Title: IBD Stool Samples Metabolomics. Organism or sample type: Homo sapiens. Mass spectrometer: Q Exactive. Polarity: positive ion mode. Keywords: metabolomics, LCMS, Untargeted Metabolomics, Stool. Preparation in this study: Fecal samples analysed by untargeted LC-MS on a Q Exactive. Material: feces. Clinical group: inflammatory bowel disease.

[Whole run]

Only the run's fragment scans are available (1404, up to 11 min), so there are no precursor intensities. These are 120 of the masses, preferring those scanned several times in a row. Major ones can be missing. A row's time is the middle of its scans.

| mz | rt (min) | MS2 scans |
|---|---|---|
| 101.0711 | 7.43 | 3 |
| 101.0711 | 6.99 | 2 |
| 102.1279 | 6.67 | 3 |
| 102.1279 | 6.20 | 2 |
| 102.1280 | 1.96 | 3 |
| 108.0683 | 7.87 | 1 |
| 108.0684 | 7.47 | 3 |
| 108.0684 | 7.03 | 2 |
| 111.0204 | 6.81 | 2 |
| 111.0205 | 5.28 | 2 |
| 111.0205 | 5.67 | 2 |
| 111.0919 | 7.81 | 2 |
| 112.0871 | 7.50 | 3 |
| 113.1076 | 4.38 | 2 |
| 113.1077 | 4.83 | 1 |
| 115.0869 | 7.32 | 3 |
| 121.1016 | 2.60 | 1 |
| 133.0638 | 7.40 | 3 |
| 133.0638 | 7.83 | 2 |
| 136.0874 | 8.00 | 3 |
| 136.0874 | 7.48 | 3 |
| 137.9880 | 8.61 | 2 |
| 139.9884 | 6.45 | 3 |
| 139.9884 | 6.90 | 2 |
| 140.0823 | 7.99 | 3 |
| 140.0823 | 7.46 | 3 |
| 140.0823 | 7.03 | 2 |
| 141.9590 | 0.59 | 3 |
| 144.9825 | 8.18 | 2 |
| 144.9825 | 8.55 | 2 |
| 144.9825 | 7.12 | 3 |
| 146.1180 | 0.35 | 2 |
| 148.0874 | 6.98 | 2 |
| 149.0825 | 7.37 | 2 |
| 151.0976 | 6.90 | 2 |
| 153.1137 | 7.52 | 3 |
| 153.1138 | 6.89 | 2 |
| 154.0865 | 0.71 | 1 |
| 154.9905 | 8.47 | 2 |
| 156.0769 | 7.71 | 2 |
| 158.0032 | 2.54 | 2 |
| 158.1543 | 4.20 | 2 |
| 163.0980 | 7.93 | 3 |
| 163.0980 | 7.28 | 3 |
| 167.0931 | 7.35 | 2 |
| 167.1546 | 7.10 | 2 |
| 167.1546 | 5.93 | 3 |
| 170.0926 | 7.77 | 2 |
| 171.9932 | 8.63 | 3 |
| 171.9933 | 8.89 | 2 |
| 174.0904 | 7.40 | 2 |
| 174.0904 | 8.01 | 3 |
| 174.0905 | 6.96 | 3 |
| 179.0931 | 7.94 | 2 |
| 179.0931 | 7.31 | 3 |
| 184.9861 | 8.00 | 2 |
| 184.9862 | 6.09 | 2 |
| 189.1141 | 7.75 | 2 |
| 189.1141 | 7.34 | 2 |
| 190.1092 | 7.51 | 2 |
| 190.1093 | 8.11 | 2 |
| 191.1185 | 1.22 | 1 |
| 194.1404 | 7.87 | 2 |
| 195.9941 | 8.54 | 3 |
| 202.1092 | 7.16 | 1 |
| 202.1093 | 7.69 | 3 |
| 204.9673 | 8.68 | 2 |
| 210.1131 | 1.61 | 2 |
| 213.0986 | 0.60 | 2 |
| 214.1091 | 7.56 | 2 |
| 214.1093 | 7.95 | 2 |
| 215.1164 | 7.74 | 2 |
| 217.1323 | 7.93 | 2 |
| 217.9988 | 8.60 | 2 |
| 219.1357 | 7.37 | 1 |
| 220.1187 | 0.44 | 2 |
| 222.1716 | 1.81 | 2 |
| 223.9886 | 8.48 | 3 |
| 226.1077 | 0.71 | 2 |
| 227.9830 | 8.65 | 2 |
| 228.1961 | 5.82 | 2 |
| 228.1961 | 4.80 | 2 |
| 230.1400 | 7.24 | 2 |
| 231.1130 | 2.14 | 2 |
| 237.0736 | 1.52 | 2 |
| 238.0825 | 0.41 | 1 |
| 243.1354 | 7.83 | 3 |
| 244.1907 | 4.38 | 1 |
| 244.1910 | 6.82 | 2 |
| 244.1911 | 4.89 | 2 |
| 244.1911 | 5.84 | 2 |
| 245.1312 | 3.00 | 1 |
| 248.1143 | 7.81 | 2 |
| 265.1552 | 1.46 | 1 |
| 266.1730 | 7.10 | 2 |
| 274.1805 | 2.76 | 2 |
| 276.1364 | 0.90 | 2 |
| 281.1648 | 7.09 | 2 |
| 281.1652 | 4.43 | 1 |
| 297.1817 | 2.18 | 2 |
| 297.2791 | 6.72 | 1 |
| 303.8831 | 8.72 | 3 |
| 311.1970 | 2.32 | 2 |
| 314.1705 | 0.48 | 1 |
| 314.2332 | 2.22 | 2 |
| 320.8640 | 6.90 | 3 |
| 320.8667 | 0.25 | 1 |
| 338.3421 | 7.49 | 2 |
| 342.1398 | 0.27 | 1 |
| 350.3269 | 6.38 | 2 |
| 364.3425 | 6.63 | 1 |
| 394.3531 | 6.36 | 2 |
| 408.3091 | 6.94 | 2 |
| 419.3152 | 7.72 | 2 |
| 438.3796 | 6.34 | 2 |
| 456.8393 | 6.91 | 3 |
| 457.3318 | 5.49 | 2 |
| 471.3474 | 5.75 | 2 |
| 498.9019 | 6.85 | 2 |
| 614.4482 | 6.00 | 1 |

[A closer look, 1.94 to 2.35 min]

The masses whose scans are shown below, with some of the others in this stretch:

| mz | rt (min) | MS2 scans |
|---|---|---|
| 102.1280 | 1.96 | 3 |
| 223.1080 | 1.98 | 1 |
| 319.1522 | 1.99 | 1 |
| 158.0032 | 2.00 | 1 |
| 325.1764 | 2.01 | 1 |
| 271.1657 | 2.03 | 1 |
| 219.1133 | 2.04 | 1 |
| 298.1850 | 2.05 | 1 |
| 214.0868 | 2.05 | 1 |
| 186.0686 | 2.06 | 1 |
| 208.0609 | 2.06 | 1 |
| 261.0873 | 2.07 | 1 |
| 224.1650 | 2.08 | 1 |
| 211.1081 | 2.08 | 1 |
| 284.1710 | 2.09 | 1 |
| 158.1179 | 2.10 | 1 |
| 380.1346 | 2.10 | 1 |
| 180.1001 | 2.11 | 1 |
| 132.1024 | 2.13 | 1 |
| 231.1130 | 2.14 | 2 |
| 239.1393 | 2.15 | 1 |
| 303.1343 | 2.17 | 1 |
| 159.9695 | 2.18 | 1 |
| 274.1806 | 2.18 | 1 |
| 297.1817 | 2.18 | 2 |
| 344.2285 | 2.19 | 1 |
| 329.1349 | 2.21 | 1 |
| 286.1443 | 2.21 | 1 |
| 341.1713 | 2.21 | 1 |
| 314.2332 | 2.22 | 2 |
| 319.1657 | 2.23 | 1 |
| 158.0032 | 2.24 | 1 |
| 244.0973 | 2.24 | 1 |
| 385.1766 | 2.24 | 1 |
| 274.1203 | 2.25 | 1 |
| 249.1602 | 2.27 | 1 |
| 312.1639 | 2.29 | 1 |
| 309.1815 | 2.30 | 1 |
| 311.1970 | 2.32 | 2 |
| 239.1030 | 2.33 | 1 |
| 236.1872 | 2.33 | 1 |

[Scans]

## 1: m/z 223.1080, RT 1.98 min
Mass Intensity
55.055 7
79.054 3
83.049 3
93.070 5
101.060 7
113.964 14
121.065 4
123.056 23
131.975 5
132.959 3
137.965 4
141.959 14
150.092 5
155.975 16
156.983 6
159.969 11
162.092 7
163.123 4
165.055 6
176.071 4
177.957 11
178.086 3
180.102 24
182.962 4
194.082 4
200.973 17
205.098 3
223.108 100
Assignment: Tentatively 5-(3-carbamoylpyridin-1-ium-1-yl)pentanoic acid, NC(=O)c1ccc[n+](CCCCC(=O)O)c1 (C11H15N2O3, [M]+). (p = 0.50).
Fragment ions: 55.055 C4H7+ (C7H8N2O3 lost) | 79.054 C6H7+ (C5H8N2O3 lost) | 83.049 C5H7O+ (C6H8N2O2 lost) | 93.070 C7H9+ (C4H6N2O3 lost) | 101.060 C5H9O2+ (C6H6N2O lost) | 121.065 C8H9O+ (C3H6N2O2 lost) | 123.056 C6H7N2O+ (C5H8O2 lost) | 150.092 C9H12NO+ (C2H3NO2 lost) | 162.092 C10H12NO+ (CH3NO2 lost) | 165.055 C9H9O3+ (C2H6N2 lost) | 176.071 C10H10NO2+ (CH5NO lost) | 178.086 C10H12NO2+ (CH3NO lost) | 180.102 C10H14NO2+ (HNCO lost) | 194.082 C10H12NO3+ (CH3N lost) | 205.098 C11H13N2O2+ (H2O lost) | 223.108 precursor
Chance of each structure for C11H15N2O3 [M]+: 5-(3-carbamoylpyridin-1-ium-1-yl)pentanoic acid, NC(=O)c1ccc[n+](CCCCC(=O)O)c1, p=0.50 | 5-(4-carbamoylpyridin-1-ium-1-yl)pentanoic acid, NC(=O)c1cc[n+](CCCCC(=O)O)cc1, p=0.06 | other, p=0.44

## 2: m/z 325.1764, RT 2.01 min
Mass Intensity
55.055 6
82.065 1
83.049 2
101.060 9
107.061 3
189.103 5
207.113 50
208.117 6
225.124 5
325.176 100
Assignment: Ion formula probably C16H25N2O5+. Another ion of the same compound would help confirm this. (p = 0.53).
Fragment ions: 55.055 C4H7+ | 101.060 C5H9O2+ | 107.061 C6H7N2+ | 189.103 C11H13N2O+ (C5H12O4 lost) | 207.113 C11H15N2O2+ (C5H10O3 lost) | 225.124 C11H17N2O3+ (C5H8O2 lost) | 325.176 precursor

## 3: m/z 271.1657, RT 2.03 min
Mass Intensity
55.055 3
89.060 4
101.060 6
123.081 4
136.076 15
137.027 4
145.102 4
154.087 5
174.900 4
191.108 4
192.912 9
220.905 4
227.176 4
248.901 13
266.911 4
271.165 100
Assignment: Likely formula C13H22N2O4 ([M+H]+, ion C13H23N2O4+). A better scan would help confirm this. (p = 0.73).
Fragment ions: 55.055 C4H7+ | 89.060 C4H9O2+ (C9H14N2O2 lost) | 101.060 C5H9O2+ (C8H14N2O2 lost) | 123.081 C8H11O+ (C5H12N2O3 lost) | 136.076 C8H10NO+ (C5H13NO3 lost) | 145.102 C11H13+ | 154.087 C8H12NO2+ (C5H11NO2 lost) | 191.108 C12H15O2+ | 227.176 C12H23N2O2+ (CO2 lost) | 271.165 precursor

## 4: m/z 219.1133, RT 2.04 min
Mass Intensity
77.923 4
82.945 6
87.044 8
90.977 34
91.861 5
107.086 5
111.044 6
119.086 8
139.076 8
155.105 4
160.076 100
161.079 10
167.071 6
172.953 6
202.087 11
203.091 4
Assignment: Likely N-Acetylserotonin, CC(=O)NCCc1c[nH]c2ccc(O)cc12 or a close isomer (C12H14N2O2, [M+H]+). (p = 0.77).
Fragment ions: 87.044 C4H7O2+ (C8H8N2 lost) | 107.086 C8H11+ (C4H4N2O2 lost) | 111.044 C6H7O2+ (C6H8N2 lost) | 119.086 C9H11+ (C3H4N2O2 lost) | 139.076 C8H11O2+ (C4H4N2 lost) | 160.076 C10H10NO+ (C2H5NO lost) | 202.087 C12H12NO2+ (NH3 lost)
Chance of each structure for C12H14N2O2 [M+H]+: N-Acetylserotonin, CC(=O)NCCc1c[nH]c2ccc(O)cc12, p=0.35 | other, p=0.65

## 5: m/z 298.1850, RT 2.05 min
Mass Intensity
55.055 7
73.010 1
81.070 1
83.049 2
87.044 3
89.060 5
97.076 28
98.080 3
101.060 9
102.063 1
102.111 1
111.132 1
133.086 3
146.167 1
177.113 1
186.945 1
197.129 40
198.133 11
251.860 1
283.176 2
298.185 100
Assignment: Ion formula probably C15H25N2O4+. The selected precursor is its M+1 isotope peak. (p = 0.77)

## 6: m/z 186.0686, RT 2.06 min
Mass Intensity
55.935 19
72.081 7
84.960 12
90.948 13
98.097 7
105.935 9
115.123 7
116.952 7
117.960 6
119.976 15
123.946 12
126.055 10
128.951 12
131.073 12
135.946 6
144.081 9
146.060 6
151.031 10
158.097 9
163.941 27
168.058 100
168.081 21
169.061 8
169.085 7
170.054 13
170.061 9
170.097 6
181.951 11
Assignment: Likely formula C9H12ClNO ([M+H]+, ion C9H13ClNO+). Much of the strong signal is not assigned to this ion.

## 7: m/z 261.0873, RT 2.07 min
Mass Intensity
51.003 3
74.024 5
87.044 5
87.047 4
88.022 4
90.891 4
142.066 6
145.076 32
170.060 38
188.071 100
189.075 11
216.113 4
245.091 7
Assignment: [M+H]+ of C13H12N2O4, probably O=C(O)C1Cc2c([nH]c3ccccc23)C(C(=O)O)N1. (p = 0.72).
Fragment ions: 74.024 C2H4NO2+ (C11H9NO2 lost) | 87.044 C4H7O2+ (C9H6N2O2 lost) | 142.066 C10H8N+ (C3H5NO4 lost) | 145.076 C9H9N2+ (C4H4O4 lost) | 170.060 C11H8NO+ (C2H5NO3 lost) | 188.071 C11H10NO2+ (C2H3NO2 lost)
Chance of each structure for C13H12N2O4 [M+H]+: O=C(O)C1Cc2c([nH]c3ccccc23)C(C(=O)O)N1, p=0.72 | other, p=0.28

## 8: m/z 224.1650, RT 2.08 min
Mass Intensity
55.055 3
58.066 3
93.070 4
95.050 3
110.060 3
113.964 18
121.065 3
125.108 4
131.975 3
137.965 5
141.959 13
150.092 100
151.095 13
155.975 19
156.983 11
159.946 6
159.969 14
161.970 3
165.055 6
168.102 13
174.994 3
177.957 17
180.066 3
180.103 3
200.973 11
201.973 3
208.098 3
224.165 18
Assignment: Likely formula C13H21NO2 ([M+H]+, ion C13H22NO2+).

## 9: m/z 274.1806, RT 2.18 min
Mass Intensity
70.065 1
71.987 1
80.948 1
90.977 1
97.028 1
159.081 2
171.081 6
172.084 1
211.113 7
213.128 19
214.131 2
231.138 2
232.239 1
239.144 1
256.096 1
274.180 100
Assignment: Ion formula C17H24NO2+; adduct and structure open. (p = 0.95).
Fragment ions: 70.065 C4H8N+ | 97.028 C5H5O2+ (C12H19N lost) | 159.081 C11H11O+ (C6H13NO lost) | 171.081 C12H11O+ (C5H13NO lost) | 211.113 C15H15O+ | 213.128 C15H17O+ (C2H7NO lost) | 231.138 C15H19O2+ (C2H5N lost) | 239.144 C17H19O+ (H2O + NH3 lost) | 274.180 precursor

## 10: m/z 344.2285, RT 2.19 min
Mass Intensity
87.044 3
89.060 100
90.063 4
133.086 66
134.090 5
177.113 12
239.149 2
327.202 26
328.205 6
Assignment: [M+NH4]+ of C14H30O8: heptaethylene glycol, OCCOCCOCCOCCOCCOCCOCCO. (p = 0.96). Class: Organooxygen compounds.
Fragment ions: 89.060 C4H9O2+ (piece *CCOCCO) | 133.086 C6H13O3+ (piece *CCOCCOCCO) | 177.113 C8H17O4+ (piece *CCOCCOCCOCCO) | 327.202 C14H31O8+ (NH3 lost)
Chance of each structure for C14H30O8 [M+NH4]+: heptaethylene glycol, OCCOCCOCCOCCOCCOCCOCCO, p=0.96 | other, p=0.04

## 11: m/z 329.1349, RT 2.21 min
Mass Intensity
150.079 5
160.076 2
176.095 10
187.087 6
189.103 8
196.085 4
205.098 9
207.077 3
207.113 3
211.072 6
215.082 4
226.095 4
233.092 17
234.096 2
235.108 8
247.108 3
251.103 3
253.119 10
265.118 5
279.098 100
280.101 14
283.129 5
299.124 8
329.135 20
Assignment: Likely formula C14H20N2O7 ([M+H]+, ion C14H21N2O7+). (p = 0.96).
Fragment ions: 187.087 C11H11N2O+ | 189.103 C11H13N2O+ (C3H8O6 lost) | 205.098 C11H13N2O2+ (C3H8O5 lost) | 211.072 C9H11N2O4+ (C5H10O3 lost) | 215.082 C12H11N2O2+ | 233.092 C12H13N2O3+ | 235.108 C12H15N2O3+ (C2H6O4 lost) | 253.119 C12H17N2O4+ (C2H4O3 lost) | 265.118 C13H17N2O4+ (CH2O2 + H2O lost) | 279.098 C13H15N2O5+ | 283.129 C13H19N2O5+ (CH2O2 lost) | 299.124 C13H19N2O6+ (CH2O lost) | 329.135 precursor
Chance of each structure for C14H20N2O7 [M+H]+: CC=C(NC1=C(OC)C(=NCC(=O)O)CC(O)(CO)C1)C(=O)O, p=0.21 | COC1=C(NC(C(=O)O)C(C)O)C=C(CO)CC1=NCC(=O)O (in silico), p=0.07 | other, p=0.72

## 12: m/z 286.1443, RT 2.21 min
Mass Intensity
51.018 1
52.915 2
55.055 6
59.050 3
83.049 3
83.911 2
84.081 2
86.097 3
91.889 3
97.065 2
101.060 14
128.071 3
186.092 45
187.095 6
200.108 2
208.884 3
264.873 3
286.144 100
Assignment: Ion formula C17H20NO3+; adduct and structure open. (p = 1.00).
Fragment ions: 55.055 C4H7+ | 59.050 C3H7O+ | 83.049 C5H7O+ | 84.081 C5H10N+ | 86.097 C5H12N+ | 101.060 C5H9O2+ (C12H11NO lost) | 128.071 C6H10NO2+ (C11H10O lost) | 186.092 C12H12NO+ (C5H8O2 lost) | 200.108 C13H14NO+ (C4H6O2 lost) | 286.144 precursor

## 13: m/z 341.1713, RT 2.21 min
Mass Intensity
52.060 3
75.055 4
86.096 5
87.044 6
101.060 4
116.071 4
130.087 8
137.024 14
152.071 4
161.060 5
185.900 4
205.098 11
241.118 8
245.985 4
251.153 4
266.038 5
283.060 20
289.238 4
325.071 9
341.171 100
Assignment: Likely formula C16H24N2O6 ([M+H]+, ion C16H25N2O6+). A better scan would help confirm this. (p = 0.87).
Fragment ions: 75.055 C2H7N2O+ | 86.096 C5H12N+ | 87.044 C4H7O2+ | 101.060 C5H9O2+ | 116.071 C5H10NO2+ | 130.087 C6H12NO2+ | 137.024 C7H5O3+ | 152.071 C8H10NO2+ (C8H15NO4 lost) | 161.060 C10H9O2+ (C6H16N2O4 lost) | 205.098 C11H13N2O2+ (C5H12O4 lost) | 241.118 C11H17N2O4+ (C5H8O2 lost) | 251.153 C14H21NO3+• | 341.171 precursor
Chance of each structure for C16H24N2O6 [M+H]+: Miridesap, O=C(O)C1CCCN1C(=O)CCCCC(=O)N1CCCC1C(=O)O, p=0.21 | CC(C(=O)N1CCCC1C(=O)O)C(C)C(=O)N1CCCC1C(=O)O, p=0.05 | other, p=0.74

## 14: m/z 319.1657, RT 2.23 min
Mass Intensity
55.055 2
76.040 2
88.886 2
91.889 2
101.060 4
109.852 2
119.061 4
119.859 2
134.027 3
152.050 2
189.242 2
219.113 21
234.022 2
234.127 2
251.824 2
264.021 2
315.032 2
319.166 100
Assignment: Likely formula C17H22N2O4 ([M+H]+, ion C17H23N2O4+). (p = 0.79).
Fragment ions: 55.055 C4H7+ | 76.040 C2H6NO2+ | 101.060 C5H9O2+ | 119.061 C7H7N2+ | 152.050 C11H6N+ | 219.113 C12H15N2O2+ (C5H8O2 lost) | 319.166 precursor

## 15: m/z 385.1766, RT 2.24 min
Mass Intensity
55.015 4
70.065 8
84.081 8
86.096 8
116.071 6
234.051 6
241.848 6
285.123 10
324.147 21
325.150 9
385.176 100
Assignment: Ion formula probably C21H25N2O5+. (p = 0.68).
Fragment ions: 70.065 C4H8N+ | 84.081 C5H10N+ | 86.096 C5H12N+ | 116.071 C5H10NO2+ | 285.123 C16H17N2O3+ (C5H8O2 lost) | 324.147 C19H20N2O3+• | 385.176 precursor

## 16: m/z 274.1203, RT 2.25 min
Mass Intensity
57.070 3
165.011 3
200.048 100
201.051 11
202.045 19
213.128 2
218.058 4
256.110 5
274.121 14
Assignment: Ion formula probably C13H21ClNO3+. (p = 0.65).
Fragment ions: 200.048 C9H11ClNO2+ (C4H10O lost) | 256.110 C13H19ClNO2+ (H2O lost) | 274.121 precursor
Chance of each structure for C13H20ClNO3 [M+H]+: CC(C)(C)NCC(O)c1cc(Cl)c(O)c(CO)c1, p=0.09 | CC(C)(C)NCC(O)c1ccc(O)c(CO)c1Cl, p=0.03 | other, p=0.88

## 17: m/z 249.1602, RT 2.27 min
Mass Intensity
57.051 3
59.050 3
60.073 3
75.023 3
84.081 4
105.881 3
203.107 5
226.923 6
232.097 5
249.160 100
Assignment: Ion formula probably C14H21N2O2+. A better scan would help confirm this.

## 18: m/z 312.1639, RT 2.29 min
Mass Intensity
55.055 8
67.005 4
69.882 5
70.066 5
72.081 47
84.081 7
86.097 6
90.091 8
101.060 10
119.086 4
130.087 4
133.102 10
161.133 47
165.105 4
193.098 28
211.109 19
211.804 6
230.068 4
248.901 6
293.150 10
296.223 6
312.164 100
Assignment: Fragments with one fitting formula: 161.133 C12H17+, 133.102 C10H13+, 130.087 C6H12NO2+, 119.086 C9H11+, 101.060 C5H9O2+, 90.091 C4H12NO+, 86.097 C5H12N+, 84.081 C5H10N+, 72.081 C4H10N+, 70.066 C4H8N+, 55.055 C4H7+. No formula scored well. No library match.

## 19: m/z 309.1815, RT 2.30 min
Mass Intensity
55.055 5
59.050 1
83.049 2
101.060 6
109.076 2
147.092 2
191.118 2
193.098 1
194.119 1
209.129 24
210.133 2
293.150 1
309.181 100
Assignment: Ion formula probably C16H25N2O4+. (p = 0.58).
Fragment ions: 55.055 C4H7+ | 59.050 C3H7O+ | 83.049 C5H7O+ | 101.060 C5H9O2+ | 109.076 C6H9N2+ | 147.092 C9H11N2+ (C7H14O4 lost) | 191.118 C11H15N2O+ (C5H10O3 lost) | 209.129 C11H17N2O2+ (C5H8O2 lost) | 309.181 precursor

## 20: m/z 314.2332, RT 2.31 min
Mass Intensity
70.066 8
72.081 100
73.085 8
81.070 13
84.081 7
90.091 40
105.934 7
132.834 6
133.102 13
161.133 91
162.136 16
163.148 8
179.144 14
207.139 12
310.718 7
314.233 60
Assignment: Ion formula C17H32NO4+; adduct and structure open. (p = 1.00).
Fragment ions: 70.066 C4H8N+ | 72.081 C4H10N+ | 81.070 C6H9+ | 84.081 C5H10N+ | 90.091 C4H12NO+ | 133.102 C10H13+ | 161.133 C12H17+ | 163.148 C12H19+ (C5H13NO4 lost) | 179.144 C12H19O+ (C5H13NO3 lost) | 314.233 precursor

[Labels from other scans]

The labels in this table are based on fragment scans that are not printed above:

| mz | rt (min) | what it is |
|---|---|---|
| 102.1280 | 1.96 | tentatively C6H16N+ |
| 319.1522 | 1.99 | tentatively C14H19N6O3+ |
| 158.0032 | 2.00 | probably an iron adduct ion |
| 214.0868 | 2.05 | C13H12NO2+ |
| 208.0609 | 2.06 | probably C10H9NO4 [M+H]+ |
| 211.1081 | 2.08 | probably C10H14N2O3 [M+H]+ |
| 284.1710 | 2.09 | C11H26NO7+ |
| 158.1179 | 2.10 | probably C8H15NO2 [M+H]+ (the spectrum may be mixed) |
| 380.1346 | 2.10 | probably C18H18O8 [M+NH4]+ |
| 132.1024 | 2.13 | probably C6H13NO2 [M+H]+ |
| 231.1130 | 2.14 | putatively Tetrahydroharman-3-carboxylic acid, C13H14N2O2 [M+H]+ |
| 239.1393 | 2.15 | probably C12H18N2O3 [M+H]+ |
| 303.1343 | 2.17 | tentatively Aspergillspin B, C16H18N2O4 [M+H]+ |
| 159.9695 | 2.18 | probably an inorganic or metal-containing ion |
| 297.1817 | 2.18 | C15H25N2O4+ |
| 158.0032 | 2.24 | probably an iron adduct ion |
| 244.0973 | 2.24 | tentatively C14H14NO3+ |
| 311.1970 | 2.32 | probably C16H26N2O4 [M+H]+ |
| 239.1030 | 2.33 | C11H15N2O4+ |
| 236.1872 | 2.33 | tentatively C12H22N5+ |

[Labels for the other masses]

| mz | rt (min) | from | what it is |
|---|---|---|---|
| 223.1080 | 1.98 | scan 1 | tentatively 5-(3-carbamoylpyridin-1-ium-1-yl)pentanoic acid, C11H15N2O3 [M]+ |
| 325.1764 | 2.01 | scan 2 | tentatively C16H25N2O5+ |
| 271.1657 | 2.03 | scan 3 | probably C13H22N2O4 [M+H]+ |
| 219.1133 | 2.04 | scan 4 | likely N-Acetylserotonin or an isomer, C12H14N2O2 [M+H]+ |
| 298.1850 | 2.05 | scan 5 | perhaps an isotope peak of C15H25N2O4+ |
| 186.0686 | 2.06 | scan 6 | probably C9H12ClNO [M+H]+ (the spectrum may be mixed) |
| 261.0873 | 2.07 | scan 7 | likely O=C(O)C1Cc2c([nH]c3ccccc23)C(C(=O)O)N1, C13H12N2O4 [M+H]+ |
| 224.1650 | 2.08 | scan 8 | probably C13H21NO2 [M+H]+ |
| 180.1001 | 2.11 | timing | probably [M+Na]+ of the molecule that gives 158.1179 (C8H15NO2) |
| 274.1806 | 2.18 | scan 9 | C17H24NO2+ |
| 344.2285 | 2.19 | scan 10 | heptaethylene glycol, C14H30O8 [M+NH4]+, usually a lab contaminant |
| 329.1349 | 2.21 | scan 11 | probably C14H20N2O7 [M+H]+ |
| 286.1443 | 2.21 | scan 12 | C17H20NO3+ |
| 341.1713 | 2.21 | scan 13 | probably C16H24N2O6 [M+H]+ |
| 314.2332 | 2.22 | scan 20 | C17H32NO4+ |
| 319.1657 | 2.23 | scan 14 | probably C17H22N2O4 [M+H]+ |
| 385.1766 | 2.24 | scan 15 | tentatively C21H25N2O5+ |
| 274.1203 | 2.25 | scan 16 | tentatively C13H21ClNO3+ |
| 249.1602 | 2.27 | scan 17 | tentatively C14H21N2O2+ |
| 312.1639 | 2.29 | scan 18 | unassigned |
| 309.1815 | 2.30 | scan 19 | tentatively C16H25N2O4+ |

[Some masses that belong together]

- At 2.10 min, 2 masses probably come from one molecule, C8H15NO2: 158.1179 [M+H]+ and 180.1001 [M+Na]+.